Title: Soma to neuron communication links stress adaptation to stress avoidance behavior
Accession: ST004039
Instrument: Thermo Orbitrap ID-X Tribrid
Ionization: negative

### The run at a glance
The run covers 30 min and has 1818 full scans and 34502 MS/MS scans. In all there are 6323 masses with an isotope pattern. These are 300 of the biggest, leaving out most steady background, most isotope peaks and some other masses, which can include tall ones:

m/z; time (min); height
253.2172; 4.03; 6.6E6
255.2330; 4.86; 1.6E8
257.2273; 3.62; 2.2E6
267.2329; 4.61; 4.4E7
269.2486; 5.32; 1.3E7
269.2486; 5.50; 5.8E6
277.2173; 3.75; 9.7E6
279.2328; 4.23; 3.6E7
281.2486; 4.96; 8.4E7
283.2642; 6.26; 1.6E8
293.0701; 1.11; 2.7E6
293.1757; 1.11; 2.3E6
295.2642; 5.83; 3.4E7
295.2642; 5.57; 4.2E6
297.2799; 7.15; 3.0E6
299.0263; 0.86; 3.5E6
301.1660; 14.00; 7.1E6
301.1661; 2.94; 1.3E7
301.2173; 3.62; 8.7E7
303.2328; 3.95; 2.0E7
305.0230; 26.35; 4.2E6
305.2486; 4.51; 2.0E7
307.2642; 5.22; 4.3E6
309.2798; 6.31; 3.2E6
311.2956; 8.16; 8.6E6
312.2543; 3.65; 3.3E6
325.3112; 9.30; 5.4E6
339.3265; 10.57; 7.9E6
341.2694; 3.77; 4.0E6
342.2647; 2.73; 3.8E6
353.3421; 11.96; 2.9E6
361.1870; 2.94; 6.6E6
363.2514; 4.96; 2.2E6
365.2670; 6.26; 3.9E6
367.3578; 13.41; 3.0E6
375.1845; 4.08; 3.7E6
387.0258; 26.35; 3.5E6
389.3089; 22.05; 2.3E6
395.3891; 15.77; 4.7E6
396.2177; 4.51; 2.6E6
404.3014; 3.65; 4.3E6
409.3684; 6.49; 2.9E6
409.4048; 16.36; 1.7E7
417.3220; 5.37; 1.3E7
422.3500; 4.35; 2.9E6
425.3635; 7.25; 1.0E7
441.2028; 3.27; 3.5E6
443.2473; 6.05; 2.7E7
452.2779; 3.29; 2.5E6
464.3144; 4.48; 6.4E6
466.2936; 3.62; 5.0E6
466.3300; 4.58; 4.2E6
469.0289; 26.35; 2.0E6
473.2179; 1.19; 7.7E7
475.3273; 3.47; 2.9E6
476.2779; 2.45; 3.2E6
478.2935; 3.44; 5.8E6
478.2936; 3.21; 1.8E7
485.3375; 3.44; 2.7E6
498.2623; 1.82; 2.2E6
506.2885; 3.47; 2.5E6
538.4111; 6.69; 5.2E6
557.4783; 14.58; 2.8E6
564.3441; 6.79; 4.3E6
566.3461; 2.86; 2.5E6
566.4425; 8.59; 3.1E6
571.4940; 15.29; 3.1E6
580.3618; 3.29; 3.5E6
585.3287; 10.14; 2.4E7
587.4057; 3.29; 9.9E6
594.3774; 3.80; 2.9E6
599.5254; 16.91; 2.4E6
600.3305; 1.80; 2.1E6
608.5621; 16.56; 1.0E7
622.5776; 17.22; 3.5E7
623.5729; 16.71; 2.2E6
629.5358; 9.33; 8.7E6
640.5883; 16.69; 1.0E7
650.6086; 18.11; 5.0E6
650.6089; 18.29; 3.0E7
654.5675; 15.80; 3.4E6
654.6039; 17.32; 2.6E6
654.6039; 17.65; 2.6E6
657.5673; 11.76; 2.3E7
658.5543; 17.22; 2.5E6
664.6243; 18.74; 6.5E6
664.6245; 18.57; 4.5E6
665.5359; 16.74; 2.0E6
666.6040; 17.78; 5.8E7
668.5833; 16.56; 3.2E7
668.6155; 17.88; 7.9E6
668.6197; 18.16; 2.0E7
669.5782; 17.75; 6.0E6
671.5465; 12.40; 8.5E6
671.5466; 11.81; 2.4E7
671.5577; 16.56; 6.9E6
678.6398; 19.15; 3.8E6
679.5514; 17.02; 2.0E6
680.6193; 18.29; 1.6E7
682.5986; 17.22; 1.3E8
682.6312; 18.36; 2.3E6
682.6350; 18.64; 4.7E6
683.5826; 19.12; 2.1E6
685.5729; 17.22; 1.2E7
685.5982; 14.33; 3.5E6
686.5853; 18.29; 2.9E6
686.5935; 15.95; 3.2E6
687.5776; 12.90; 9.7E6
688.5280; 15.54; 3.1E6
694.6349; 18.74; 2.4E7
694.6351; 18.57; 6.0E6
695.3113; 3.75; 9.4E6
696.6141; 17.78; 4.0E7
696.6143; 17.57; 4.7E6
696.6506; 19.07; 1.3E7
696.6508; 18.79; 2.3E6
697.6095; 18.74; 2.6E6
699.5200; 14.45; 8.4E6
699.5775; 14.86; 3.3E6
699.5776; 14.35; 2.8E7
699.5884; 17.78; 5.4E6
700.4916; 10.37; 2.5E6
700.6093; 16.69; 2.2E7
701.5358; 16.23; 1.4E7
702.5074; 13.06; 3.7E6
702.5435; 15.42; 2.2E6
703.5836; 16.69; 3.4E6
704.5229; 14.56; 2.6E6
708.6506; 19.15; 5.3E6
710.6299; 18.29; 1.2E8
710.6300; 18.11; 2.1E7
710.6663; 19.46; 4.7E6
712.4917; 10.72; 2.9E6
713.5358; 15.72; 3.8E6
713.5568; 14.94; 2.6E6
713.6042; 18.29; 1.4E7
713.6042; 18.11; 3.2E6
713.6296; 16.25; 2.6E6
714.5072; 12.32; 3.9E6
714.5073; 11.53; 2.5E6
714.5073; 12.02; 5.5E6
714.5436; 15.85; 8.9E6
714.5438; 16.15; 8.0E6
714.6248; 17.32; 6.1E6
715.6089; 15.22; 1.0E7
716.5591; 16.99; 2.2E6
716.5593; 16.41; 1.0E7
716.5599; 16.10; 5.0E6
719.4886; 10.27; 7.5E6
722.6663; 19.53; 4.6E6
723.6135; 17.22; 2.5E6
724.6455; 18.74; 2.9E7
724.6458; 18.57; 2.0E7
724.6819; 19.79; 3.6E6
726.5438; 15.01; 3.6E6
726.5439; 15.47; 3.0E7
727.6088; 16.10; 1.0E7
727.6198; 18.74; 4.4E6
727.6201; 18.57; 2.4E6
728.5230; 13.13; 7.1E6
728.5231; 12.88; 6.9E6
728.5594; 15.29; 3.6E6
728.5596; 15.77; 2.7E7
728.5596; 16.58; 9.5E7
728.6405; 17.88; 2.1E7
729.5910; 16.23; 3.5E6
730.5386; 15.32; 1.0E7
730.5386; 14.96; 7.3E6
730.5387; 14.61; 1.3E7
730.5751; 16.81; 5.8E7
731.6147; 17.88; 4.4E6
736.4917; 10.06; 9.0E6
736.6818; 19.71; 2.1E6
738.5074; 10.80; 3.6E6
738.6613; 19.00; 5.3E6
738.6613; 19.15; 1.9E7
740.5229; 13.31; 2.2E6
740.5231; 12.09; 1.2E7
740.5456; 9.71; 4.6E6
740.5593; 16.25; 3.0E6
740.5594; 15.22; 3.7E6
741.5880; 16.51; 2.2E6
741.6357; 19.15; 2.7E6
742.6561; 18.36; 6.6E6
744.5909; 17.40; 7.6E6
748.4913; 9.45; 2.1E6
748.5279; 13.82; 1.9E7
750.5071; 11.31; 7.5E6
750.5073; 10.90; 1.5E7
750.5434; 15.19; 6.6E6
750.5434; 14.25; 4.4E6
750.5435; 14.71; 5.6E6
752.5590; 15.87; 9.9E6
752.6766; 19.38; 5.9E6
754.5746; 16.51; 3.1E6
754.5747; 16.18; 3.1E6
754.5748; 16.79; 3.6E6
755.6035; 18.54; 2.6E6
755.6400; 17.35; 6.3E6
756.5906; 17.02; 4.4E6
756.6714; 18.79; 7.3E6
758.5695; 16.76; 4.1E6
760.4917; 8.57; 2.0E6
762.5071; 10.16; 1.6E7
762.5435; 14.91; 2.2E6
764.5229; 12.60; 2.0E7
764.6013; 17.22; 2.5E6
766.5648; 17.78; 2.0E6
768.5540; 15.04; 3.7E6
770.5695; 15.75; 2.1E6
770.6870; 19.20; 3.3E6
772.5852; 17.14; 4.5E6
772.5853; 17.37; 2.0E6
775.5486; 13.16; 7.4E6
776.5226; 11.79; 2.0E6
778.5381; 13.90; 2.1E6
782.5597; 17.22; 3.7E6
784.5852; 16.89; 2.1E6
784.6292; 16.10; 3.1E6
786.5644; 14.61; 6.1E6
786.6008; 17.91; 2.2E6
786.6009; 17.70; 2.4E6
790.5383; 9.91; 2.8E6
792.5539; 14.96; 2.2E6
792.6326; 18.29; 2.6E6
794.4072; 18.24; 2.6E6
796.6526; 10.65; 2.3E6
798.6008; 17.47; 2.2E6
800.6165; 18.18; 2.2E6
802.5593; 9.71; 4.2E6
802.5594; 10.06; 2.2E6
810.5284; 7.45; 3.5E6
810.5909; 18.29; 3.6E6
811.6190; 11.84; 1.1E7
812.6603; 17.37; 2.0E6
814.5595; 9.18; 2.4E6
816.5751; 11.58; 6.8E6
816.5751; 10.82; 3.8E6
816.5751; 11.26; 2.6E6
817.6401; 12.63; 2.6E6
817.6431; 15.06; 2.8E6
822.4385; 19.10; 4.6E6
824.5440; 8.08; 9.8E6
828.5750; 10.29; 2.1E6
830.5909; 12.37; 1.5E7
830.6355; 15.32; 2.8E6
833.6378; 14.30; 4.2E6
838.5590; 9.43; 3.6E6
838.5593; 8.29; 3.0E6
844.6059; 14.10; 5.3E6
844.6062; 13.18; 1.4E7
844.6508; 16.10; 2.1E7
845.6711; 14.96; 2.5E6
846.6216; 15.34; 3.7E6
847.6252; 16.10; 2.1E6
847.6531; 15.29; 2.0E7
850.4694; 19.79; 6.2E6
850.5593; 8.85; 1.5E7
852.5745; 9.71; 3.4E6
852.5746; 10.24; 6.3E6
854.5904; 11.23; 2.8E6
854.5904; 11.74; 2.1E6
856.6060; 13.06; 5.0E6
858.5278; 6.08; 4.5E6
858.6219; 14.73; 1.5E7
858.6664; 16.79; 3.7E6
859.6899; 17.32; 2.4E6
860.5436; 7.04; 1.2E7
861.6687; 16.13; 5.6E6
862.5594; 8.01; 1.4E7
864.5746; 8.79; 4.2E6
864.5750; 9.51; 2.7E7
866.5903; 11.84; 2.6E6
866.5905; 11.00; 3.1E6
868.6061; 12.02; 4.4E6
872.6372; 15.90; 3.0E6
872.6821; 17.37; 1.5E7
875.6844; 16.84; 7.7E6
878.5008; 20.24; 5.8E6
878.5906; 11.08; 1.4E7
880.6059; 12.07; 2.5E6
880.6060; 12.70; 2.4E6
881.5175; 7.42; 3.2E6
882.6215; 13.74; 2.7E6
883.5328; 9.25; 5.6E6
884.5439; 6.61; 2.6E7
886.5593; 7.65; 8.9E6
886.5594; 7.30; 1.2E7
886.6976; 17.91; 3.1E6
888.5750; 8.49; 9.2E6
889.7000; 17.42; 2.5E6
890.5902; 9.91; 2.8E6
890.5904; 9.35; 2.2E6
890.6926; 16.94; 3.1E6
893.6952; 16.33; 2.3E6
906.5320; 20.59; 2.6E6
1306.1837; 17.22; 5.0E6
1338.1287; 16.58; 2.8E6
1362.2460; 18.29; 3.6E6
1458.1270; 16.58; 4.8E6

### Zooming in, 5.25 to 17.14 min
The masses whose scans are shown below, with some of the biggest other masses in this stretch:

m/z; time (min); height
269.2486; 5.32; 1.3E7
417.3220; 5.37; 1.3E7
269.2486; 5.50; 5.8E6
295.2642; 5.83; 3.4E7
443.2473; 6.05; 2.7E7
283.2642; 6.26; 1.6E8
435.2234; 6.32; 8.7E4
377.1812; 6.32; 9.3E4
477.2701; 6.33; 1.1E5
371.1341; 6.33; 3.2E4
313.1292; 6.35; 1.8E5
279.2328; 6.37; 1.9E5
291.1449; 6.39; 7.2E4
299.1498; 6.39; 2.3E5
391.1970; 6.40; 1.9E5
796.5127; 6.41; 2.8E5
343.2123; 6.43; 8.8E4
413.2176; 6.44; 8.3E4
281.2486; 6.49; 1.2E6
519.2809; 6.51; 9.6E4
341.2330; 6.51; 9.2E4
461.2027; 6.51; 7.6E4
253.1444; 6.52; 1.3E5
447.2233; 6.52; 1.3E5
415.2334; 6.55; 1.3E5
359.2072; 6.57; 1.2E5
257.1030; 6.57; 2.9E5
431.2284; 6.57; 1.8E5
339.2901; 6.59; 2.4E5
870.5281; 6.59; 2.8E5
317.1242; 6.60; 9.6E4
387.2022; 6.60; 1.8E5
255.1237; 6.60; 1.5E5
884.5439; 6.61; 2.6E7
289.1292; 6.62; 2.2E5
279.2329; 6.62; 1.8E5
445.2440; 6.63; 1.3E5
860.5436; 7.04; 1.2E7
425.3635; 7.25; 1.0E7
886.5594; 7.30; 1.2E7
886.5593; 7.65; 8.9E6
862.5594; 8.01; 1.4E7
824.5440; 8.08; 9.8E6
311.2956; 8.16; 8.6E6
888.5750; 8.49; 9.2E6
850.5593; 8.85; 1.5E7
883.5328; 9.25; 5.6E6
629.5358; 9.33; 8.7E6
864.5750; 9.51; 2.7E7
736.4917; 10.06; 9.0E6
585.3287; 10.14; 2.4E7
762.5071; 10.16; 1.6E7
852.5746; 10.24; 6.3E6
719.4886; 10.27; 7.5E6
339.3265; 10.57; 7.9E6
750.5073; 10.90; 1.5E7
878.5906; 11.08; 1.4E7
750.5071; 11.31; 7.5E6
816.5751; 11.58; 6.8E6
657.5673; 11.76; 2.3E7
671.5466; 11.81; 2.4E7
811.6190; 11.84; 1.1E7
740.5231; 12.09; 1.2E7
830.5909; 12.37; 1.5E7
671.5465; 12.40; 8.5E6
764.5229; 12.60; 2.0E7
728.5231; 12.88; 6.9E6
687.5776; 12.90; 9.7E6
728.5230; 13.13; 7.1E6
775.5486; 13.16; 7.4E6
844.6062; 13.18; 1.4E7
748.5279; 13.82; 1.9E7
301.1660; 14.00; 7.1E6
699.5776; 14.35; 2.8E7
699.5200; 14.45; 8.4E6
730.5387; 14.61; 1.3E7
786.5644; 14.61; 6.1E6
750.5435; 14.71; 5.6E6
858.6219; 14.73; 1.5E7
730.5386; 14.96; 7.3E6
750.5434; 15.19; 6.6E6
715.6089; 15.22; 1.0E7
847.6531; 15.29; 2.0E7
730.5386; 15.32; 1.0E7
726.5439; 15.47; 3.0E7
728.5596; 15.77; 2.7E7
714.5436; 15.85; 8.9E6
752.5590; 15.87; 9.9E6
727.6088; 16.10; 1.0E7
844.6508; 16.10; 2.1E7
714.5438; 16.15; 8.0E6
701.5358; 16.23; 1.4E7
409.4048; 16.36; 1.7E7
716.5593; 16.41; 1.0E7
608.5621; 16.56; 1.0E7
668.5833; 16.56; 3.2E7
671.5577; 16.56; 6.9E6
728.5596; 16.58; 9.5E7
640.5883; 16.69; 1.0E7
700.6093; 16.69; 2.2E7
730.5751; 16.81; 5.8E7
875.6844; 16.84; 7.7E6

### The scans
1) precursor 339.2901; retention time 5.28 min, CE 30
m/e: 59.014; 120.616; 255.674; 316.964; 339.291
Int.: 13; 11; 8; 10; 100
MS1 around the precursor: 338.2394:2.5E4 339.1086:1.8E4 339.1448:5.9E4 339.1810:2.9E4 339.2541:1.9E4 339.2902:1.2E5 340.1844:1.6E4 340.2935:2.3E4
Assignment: Ion formula probably C21H39O3-. This scan alone may not settle the call. The spectrum may be mixed.

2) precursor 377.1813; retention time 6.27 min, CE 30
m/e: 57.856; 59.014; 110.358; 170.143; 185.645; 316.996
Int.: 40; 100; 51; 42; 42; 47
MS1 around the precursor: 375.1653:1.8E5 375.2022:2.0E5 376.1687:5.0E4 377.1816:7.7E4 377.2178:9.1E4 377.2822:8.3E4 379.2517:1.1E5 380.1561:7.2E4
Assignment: Ion formula probably C17H29O9-. Some main peaks are unassigned, so the spectrum may be mixed. The spectrum may be mixed.

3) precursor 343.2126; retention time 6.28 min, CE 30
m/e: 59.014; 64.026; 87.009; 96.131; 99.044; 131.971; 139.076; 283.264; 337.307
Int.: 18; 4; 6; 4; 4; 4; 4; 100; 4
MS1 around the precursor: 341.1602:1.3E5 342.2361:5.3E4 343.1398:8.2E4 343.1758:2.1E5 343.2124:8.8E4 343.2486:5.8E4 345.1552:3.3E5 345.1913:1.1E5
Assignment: Ion formula C18H31O6-; adduct and structure open. This scan alone may not settle the call. Some main peaks are unassigned, so the spectrum may be mixed. The spectrum may be mixed.

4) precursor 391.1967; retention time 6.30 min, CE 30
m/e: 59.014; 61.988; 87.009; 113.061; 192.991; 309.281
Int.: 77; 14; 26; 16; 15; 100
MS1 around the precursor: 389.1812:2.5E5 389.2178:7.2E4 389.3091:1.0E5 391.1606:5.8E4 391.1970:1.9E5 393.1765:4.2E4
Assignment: Ion formula probably C18H31O9-. This scan alone may not settle the call. Some main peaks are unassigned, so the spectrum may be mixed.

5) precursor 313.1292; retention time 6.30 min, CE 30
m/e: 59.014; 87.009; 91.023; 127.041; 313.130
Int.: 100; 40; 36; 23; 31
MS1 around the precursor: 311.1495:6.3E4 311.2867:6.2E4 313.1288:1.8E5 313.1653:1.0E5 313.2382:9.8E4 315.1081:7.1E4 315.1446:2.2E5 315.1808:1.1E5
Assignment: Ion formula C15H21O7-; adduct and structure open. This scan alone may not settle the call. The spectrum may be mixed.
Peak assignments: 59.014: C2H3O2- | 87.009: C3H3O3- | 127.041: C6H7O3- | 313.130: C15H21O7- (precursor)

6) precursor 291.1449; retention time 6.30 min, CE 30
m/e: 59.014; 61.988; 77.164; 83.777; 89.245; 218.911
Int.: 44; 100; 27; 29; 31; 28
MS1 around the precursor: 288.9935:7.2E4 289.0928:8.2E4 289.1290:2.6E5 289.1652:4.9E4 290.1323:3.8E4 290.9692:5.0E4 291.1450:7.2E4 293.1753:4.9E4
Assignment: Ion formula C13H23O7-; adduct and structure open. This ion alone may not settle the call. Some main peaks are unassigned, so the spectrum may be mixed.

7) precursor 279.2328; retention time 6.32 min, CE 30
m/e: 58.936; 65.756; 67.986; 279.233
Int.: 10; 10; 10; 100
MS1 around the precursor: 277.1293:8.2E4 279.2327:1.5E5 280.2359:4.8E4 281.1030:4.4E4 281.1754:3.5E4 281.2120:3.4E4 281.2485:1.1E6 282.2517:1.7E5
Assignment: Ion formula probably C18H31O2-. This ion alone may not settle the call.

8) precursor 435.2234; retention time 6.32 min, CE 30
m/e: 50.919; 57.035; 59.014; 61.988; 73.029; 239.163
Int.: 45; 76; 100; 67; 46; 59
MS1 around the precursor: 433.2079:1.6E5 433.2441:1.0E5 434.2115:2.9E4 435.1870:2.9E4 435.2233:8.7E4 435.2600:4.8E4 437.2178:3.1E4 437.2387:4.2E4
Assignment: Ion formula probably C20H35O10-. This scan alone may not settle the call.
Peak assignments: 57.035: C3H5O- | 59.014: C2H3O2- | 73.029: C3H5O2-

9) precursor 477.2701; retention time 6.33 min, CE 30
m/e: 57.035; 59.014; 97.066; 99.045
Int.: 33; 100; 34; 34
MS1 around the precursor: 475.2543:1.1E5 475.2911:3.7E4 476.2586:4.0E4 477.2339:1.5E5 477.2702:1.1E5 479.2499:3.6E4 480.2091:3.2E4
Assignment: Ion formula probably C23H41O10-. This ion alone may not settle the call. The spectrum may be mixed.
Peak assignments: 57.035: C3H5O- | 59.014: C2H3O2- | 97.066: C6H9O- | 99.045: C5H7O2-

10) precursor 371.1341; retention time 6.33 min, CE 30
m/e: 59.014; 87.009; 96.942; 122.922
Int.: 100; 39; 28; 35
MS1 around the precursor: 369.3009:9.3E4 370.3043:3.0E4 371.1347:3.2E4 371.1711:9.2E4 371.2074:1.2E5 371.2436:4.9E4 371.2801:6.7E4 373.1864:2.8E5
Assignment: Ion formula probably C17H23O9-. The spectrum may be mixed.
Peak assignments: 59.014: C2H3O2- | 87.009: C3H3O3-

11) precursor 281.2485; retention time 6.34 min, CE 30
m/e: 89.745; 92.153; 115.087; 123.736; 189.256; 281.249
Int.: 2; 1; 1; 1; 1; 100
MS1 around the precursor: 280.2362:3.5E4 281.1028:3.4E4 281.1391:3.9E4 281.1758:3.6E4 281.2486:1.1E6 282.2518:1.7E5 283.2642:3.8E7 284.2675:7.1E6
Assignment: Ion formula probably C18H33O2-. This scan alone may not settle the call.

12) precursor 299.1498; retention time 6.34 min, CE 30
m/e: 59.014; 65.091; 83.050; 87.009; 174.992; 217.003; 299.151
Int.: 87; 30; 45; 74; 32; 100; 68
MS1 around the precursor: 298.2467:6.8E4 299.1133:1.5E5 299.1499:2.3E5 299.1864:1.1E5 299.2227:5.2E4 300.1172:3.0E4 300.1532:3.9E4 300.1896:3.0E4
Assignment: Ion formula probably C15H23O6-. This scan alone may not settle the call. The spectrum may be mixed.
Peak assignments: 59.014: C2H3O2- | 83.050: C5H7O- | 87.009: C3H3O3- | 299.151: C15H23O6- (precursor)

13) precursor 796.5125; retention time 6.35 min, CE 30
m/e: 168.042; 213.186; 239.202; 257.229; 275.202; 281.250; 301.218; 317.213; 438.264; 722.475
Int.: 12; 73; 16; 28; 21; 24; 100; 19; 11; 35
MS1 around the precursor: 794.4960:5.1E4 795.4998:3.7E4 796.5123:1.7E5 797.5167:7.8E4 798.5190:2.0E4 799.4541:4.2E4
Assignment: Fragments are those of a phosphatidylcholine. Mass fits PC 13:0_20:5, C41H72NO8P, as [M+CH3COO]-.
Peak assignments: 168.042: C4H11NO4P- | 213.186: C13H25O2- | 239.202: C15H27O2- | 275.202: C18H27O2- | 301.218: C20H29O2- | 317.213: C20H29O3- | 438.264: C20H41NO7P- | 722.475: C40H69NO8P- (C3H6O2 lost)

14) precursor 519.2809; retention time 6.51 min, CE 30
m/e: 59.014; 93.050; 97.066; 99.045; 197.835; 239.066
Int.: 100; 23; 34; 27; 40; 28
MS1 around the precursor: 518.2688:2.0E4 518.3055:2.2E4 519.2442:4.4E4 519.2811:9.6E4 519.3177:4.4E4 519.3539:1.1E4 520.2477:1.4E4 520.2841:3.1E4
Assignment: Ion formula probably C25H43O11-. This ion alone may not settle the call. The spectrum may be mixed.
Peak assignments: 59.014: C2H3O2- | 97.066: C6H9O- | 99.045: C5H7O2-

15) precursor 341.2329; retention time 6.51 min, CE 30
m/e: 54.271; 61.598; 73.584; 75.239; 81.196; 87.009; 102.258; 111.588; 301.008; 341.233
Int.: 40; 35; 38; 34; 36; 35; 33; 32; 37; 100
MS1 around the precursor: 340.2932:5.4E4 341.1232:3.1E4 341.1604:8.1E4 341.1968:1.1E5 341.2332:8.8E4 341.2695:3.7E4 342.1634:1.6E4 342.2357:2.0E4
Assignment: Ion formula probably C19H33O5-. This scan alone may not settle the call. Some main peaks are unassigned, so the spectrum may be mixed. The spectrum may be mixed.

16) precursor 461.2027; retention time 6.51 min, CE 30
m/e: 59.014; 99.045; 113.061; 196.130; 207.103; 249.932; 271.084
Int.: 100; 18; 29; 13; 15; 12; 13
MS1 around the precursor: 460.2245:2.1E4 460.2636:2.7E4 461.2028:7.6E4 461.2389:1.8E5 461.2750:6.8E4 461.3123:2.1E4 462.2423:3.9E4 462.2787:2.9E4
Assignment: Ion formula probably C21H33O11-. The spectrum may be mixed.
Peak assignments: 59.014: C2H3O2- | 99.045: C5H7O2- | 113.061: C6H9O2- | 207.103: C12H15O3-

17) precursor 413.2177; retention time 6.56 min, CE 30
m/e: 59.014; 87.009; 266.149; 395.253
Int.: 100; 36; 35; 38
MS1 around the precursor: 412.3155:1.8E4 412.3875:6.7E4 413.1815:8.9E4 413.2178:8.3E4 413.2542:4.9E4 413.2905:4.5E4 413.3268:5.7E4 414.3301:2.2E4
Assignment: Ion formula C21H33O8-; adduct and structure open.
Peak assignments: 59.014: C2H3O2- | 87.009: C3H3O3-

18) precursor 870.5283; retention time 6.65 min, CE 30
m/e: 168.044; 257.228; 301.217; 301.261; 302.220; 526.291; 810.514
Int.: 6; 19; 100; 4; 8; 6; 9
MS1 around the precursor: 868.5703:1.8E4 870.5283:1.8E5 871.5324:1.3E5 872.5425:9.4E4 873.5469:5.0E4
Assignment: C48H76NO8P, [M+HCOO]-: PC 20:5_20:5 or an isomer (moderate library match). Compound class: phosphatidylcholine.
Peak assignments: 168.044: C4H11NO4P- | 257.228: C19H29- | 301.217: C20H29O2-

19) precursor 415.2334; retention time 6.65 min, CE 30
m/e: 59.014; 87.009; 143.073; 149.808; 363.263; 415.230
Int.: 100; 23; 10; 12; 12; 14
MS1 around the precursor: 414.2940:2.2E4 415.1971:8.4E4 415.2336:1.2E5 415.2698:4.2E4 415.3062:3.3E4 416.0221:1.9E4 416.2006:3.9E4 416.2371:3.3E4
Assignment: Ion formula probably C21H35O8-. The spectrum may be mixed.
Peak assignments: 59.014: C2H3O2- | 87.009: C3H3O3- | 415.230: C21H35O8- (precursor)

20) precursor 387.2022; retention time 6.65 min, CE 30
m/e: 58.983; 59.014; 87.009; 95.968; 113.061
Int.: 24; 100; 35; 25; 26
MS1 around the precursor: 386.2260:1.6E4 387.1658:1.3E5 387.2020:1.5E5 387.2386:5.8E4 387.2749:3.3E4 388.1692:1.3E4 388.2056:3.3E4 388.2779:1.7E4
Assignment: Ion formula probably C19H31O8-. The spectrum may be mixed.
Peak assignments: 59.014: C2H3O2- | 87.009: C3H3O3- | 113.061: C6H9O2-

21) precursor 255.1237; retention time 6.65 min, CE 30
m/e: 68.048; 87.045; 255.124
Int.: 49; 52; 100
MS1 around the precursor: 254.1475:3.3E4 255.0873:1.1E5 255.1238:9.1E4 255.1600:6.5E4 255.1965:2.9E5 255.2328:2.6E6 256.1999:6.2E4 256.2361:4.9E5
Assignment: Ion formula probably C13H19O5-. This ion alone may not settle the call. The spectrum may be mixed.
Peak assignments: 87.045: C4H7O2- | 255.124: C13H19O5- (precursor)

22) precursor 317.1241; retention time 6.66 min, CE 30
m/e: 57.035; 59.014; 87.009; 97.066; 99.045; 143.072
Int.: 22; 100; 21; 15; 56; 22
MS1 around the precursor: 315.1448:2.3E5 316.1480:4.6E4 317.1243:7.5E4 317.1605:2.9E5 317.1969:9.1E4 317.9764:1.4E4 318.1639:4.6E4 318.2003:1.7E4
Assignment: Ion formula C14H21O8-; adduct and structure open. This scan alone may not settle the call. The spectrum may be mixed.
Peak assignments: 57.035: C3H5O- | 59.014: C2H3O2- | 87.009: C3H3O3- | 97.066: C6H9O- | 99.045: C5H7O2- | 143.072: C7H11O3-

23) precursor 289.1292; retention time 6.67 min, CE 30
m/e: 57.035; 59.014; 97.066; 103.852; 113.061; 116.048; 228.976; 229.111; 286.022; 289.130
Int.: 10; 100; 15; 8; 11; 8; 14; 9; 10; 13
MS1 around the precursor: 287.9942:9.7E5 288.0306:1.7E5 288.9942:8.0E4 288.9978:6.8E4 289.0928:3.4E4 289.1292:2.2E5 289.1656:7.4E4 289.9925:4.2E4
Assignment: Ion formula probably C13H21O7-. The spectrum may be mixed.
Peak assignments: 57.035: C3H5O- | 59.014: C2H3O2- | 97.066: C6H9O- | 113.061: C6H9O2- | 289.130: C13H21O7- (precursor)

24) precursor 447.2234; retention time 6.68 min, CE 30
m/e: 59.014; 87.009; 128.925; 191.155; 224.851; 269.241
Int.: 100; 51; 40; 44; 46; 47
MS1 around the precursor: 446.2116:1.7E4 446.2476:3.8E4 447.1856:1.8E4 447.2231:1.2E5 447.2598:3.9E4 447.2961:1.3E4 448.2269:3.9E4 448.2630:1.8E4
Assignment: Ion formula C21H35O10-; adduct and structure open. This scan alone may not settle the call. Some main peaks are unassigned, so the spectrum may be mixed.

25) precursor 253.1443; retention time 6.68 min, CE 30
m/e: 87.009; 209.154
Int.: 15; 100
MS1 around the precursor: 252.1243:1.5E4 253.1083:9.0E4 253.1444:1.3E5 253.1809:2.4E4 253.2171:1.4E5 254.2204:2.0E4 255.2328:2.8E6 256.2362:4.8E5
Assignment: C14H21O4-; most likely C14H22O4 as [M-H]-. No structure assigned. The spectrum may be mixed.
Peak assignments: 87.009: C3H3O3- | 209.154: C13H21O2- (CO2 lost)

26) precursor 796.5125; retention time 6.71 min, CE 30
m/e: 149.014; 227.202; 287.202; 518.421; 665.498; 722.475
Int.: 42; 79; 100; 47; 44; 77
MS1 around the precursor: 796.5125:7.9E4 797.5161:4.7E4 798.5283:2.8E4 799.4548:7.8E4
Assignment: Level 3: PC 14:0_19:5 | C41H72NO8P | [M+CH3COO]-. Double-bond positions are not determined.
Peak assignments: 227.202: C14H27O2- | 287.202: C19H27O2- | 518.421: C32H56NO4- | 722.475: C40H69NO8P- (C3H6O2 lost)

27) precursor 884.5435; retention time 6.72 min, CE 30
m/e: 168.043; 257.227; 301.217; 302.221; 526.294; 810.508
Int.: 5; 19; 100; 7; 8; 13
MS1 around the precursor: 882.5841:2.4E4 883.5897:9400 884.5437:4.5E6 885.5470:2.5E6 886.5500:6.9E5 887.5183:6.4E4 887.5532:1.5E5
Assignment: Level 3: PC 20:5_20:5 | C48H76NO8P | [M+CH3COO]-.
Peak assignments: 168.043: C4H11NO4P- | 257.227: C19H29- | 301.217: C20H29O2- | 526.294: C27H45NO7P- | 810.508: C47H73NO8P- (C3H6O2 lost)

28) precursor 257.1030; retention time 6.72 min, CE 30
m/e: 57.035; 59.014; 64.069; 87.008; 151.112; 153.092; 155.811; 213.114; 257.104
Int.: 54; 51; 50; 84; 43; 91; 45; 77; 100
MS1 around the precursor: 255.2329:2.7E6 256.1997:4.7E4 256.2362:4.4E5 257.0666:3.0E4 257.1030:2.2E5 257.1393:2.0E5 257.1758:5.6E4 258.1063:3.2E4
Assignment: Ion formula C12H17O6-; adduct and structure open.
Peak assignments: 57.035: C3H5O- | 59.014: C2H3O2- | 87.008: C3H3O3- | 151.112: C10H15O- | 153.092: C9H13O2- | 213.114: C11H17O4- (CO2 lost) | 257.104: C12H17O6- (precursor)

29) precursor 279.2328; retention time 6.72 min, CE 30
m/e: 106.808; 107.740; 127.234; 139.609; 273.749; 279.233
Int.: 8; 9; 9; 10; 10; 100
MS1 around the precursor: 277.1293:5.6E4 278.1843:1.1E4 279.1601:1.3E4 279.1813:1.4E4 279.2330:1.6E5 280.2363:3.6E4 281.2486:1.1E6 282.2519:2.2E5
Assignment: Ion formula probably C18H31O2-. This ion alone may not settle the call.

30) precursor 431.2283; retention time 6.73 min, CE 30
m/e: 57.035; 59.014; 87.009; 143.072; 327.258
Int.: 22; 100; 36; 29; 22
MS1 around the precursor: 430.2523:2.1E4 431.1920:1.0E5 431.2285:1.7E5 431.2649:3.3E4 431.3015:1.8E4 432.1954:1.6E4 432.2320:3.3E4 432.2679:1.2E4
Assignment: Ion formula C21H35O9-; adduct and structure open.
Peak assignments: 57.035: C3H5O- | 59.014: C2H3O2- | 87.009: C3H3O3- | 143.072: C7H11O3-

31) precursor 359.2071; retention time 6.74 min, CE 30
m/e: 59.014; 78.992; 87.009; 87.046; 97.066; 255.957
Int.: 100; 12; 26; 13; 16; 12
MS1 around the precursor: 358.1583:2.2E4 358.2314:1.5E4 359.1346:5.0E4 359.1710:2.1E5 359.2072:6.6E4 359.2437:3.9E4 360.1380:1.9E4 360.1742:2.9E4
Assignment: Ion formula C18H31O7-; adduct and structure open.
Peak assignments: 59.014: C2H3O2- | 87.009: C3H3O3- | 87.046: C4H7O2- | 97.066: C6H9O-

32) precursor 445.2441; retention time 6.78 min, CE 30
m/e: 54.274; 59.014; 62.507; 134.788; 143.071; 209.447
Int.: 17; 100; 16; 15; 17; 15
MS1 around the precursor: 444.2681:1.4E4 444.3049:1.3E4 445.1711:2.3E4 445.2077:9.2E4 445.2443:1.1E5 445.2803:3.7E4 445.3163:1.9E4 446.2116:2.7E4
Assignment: Ion formula probably C22H37O9-. This scan alone may not settle the call. The spectrum may be mixed.
Peak assignments: 59.014: C2H3O2- | 143.071: C7H11O3-

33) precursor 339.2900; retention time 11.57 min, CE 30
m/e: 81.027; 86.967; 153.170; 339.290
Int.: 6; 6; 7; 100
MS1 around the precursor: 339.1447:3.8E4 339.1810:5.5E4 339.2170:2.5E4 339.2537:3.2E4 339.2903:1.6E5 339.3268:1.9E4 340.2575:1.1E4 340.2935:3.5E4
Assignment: Ion formula probably C21H39O3-. This scan alone may not settle the call. The spectrum may be mixed.

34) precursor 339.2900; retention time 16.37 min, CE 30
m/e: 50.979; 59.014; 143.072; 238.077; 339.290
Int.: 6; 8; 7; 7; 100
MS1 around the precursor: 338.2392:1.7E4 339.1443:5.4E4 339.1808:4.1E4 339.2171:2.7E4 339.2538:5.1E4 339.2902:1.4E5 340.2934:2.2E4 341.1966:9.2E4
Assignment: Ion formula C21H39O3-; adduct and structure open.
Peak assignments: 59.014: C2H3O2- | 143.072: C7H11O3- | 339.290: C21H39O3- (precursor)

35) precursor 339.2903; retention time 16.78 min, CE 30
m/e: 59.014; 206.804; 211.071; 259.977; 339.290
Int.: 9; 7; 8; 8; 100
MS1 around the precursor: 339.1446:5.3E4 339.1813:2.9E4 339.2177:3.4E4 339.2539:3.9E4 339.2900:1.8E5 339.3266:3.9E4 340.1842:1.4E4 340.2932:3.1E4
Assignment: Ion formula probably C21H39O3-. The spectrum may be mixed.

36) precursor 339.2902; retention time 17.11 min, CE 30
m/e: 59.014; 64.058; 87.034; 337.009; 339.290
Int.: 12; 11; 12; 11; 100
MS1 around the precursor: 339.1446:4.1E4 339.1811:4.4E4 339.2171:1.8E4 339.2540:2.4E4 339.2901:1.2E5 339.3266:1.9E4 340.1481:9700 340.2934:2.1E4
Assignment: Ion formula probably C21H39O3-. The spectrum may be mixed.

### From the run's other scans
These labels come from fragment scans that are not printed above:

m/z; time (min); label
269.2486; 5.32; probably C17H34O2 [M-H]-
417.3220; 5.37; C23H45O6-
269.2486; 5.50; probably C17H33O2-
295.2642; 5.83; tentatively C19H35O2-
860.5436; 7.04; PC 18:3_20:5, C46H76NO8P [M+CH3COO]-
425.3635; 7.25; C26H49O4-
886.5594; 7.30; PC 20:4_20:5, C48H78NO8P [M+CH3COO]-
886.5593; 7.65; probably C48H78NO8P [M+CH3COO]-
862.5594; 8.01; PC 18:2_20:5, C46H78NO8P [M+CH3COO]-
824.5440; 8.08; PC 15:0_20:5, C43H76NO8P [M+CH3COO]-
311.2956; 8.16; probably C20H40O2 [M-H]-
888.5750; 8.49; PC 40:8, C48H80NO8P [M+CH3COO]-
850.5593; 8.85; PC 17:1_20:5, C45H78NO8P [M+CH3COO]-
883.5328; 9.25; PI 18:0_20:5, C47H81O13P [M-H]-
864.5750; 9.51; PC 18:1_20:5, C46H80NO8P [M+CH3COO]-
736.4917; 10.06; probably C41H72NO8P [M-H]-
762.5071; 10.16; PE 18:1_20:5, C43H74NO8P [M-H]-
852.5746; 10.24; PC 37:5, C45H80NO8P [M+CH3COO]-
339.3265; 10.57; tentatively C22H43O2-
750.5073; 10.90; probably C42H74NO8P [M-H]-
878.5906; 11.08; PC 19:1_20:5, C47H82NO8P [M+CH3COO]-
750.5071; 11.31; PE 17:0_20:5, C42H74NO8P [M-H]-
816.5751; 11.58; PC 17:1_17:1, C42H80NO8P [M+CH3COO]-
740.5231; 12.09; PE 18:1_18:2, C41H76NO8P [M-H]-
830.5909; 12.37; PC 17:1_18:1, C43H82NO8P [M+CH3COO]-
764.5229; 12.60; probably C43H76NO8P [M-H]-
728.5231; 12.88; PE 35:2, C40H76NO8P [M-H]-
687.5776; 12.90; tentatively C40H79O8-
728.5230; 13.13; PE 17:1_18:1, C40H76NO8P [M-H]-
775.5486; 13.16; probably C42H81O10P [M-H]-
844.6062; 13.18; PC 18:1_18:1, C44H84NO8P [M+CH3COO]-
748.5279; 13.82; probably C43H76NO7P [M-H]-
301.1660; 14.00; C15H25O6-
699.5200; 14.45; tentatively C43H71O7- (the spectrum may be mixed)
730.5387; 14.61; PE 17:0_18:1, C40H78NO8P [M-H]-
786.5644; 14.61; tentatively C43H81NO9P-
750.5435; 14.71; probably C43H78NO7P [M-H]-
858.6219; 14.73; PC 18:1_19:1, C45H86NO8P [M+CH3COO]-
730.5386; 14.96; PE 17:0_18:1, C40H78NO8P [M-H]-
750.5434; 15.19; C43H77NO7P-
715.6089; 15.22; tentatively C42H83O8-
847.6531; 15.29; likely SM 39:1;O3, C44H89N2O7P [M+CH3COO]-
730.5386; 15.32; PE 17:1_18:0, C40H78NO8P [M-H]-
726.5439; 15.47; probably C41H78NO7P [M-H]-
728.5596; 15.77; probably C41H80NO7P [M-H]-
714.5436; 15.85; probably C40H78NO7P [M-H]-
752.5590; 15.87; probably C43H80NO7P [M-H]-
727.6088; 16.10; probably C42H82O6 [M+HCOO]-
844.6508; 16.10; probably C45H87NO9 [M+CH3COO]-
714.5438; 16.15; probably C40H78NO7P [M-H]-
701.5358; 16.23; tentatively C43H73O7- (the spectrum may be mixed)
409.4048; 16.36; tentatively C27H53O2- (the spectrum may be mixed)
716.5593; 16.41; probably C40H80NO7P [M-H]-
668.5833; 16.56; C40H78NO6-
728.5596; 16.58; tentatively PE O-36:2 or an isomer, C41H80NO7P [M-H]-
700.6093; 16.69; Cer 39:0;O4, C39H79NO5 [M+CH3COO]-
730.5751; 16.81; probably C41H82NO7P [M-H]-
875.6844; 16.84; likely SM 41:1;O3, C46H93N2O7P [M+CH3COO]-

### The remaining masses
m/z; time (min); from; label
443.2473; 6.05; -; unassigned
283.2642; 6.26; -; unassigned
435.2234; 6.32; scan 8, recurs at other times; tentatively C20H35O10- (perhaps background, or a peak's tail)
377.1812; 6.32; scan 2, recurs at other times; tentatively C17H29O9- (the spectrum may be mixed) (perhaps background, or a peak's tail)
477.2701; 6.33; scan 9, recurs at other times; tentatively C23H41O10- (the spectrum may be mixed) (perhaps background, or a peak's tail)
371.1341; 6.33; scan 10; tentatively C17H23O9- (the spectrum may be mixed)
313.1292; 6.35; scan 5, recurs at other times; probably C15H21O7- (the spectrum may be mixed) (perhaps background, or a peak's tail)
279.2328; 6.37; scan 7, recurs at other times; tentatively C18H31O2- (perhaps background, or a peak's tail)
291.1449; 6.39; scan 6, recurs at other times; probably C13H23O7- (the spectrum may be mixed) (perhaps background, or a peak's tail)
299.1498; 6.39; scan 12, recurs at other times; tentatively C15H23O6- (the spectrum may be mixed) (perhaps background, or a peak's tail)
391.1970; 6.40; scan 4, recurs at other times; tentatively C18H31O9- (the spectrum may be mixed) (perhaps background, or a peak's tail)
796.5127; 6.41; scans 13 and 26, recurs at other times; PC 13:0_20:5, C41H72NO8P [M+CH3COO]- (perhaps background, or a peak's tail)
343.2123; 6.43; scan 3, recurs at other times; probably C18H31O6- (the spectrum may be mixed) (perhaps background, or a peak's tail)
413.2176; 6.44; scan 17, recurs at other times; C21H33O8- (perhaps background, or a peak's tail)
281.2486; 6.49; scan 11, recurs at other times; tentatively C18H33O2- (perhaps background, or a peak's tail)
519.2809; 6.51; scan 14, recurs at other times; tentatively C25H43O11- (the spectrum may be mixed) (perhaps background, or a peak's tail)
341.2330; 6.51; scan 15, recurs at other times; tentatively C19H33O5- (the spectrum may be mixed) (perhaps background, or a peak's tail)
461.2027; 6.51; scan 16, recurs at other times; tentatively C21H33O11- (the spectrum may be mixed) (perhaps background, or a peak's tail)
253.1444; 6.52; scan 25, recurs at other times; probably C14H22O4 [M-H]- (the spectrum may be mixed) (perhaps background, or a peak's tail)
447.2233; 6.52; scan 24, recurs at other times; probably C21H35O10- (the spectrum may be mixed) (perhaps background, or a peak's tail)
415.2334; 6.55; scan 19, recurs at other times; tentatively C21H35O8- (the spectrum may be mixed) (perhaps background, or a peak's tail)
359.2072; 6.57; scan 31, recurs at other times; C18H31O7- (perhaps background, or a peak's tail)
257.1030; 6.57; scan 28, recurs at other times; C12H17O6- (perhaps background, or a peak's tail)
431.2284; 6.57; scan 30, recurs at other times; C21H35O9- (perhaps background, or a peak's tail)
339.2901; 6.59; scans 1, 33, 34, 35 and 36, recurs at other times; tentatively C21H39O3- (the spectrum may be mixed) (perhaps background, or a peak's tail)
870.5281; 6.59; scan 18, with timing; probably [M+HCOO]- of the molecule that gives 884.5439 (PC 20:5_20:5)
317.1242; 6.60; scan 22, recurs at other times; probably C14H21O8- (the spectrum may be mixed) (perhaps background, or a peak's tail)
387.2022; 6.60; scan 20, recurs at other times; tentatively C19H31O8- (the spectrum may be mixed) (perhaps background, or a peak's tail)
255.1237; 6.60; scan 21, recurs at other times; tentatively C13H19O5- (the spectrum may be mixed) (perhaps background, or a peak's tail)
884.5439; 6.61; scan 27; PC 20:5_20:5, C48H76NO8P [M+CH3COO]-
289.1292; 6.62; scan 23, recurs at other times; tentatively C13H21O7- (the spectrum may be mixed) (perhaps background, or a peak's tail)
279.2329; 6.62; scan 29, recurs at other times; tentatively C18H31O2- (perhaps background, or a peak's tail)
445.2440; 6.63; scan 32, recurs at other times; tentatively C22H37O9- (the spectrum may be mixed) (perhaps background, or a peak's tail)
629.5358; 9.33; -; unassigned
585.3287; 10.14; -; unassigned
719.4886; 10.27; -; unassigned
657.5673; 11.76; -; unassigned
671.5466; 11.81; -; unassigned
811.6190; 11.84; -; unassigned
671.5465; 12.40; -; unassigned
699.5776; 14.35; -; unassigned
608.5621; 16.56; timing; probably [M-H]- of the molecule that gives 668.5833 (C38H75NO4)
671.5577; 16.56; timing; probably [M+NO3]- of the molecule that gives 668.5833 (C38H75NO4)
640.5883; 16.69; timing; probably [M-H]- of the molecule that gives 700.6093 (Cer 39:0;O4)

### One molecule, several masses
- At 6.61 min, 2 masses probably come from one molecule, PC 20:5_20:5 (C48H76NO8P): 884.5439 [M+CH3COO]- and 870.5281 [M+HCOO]-.
- At 16.56 min, 3 masses probably come from one molecule, C38H75NO4: 668.5833 [M+CH3COO]-, 608.5621 [M-H]- and 671.5577 [M+NO3]-.
- At 16.69 min, 2 masses probably come from one molecule, Cer 39:0;O4 (C39H79NO5): 700.6093 [M+CH3COO]- and 640.5883 [M-H]-.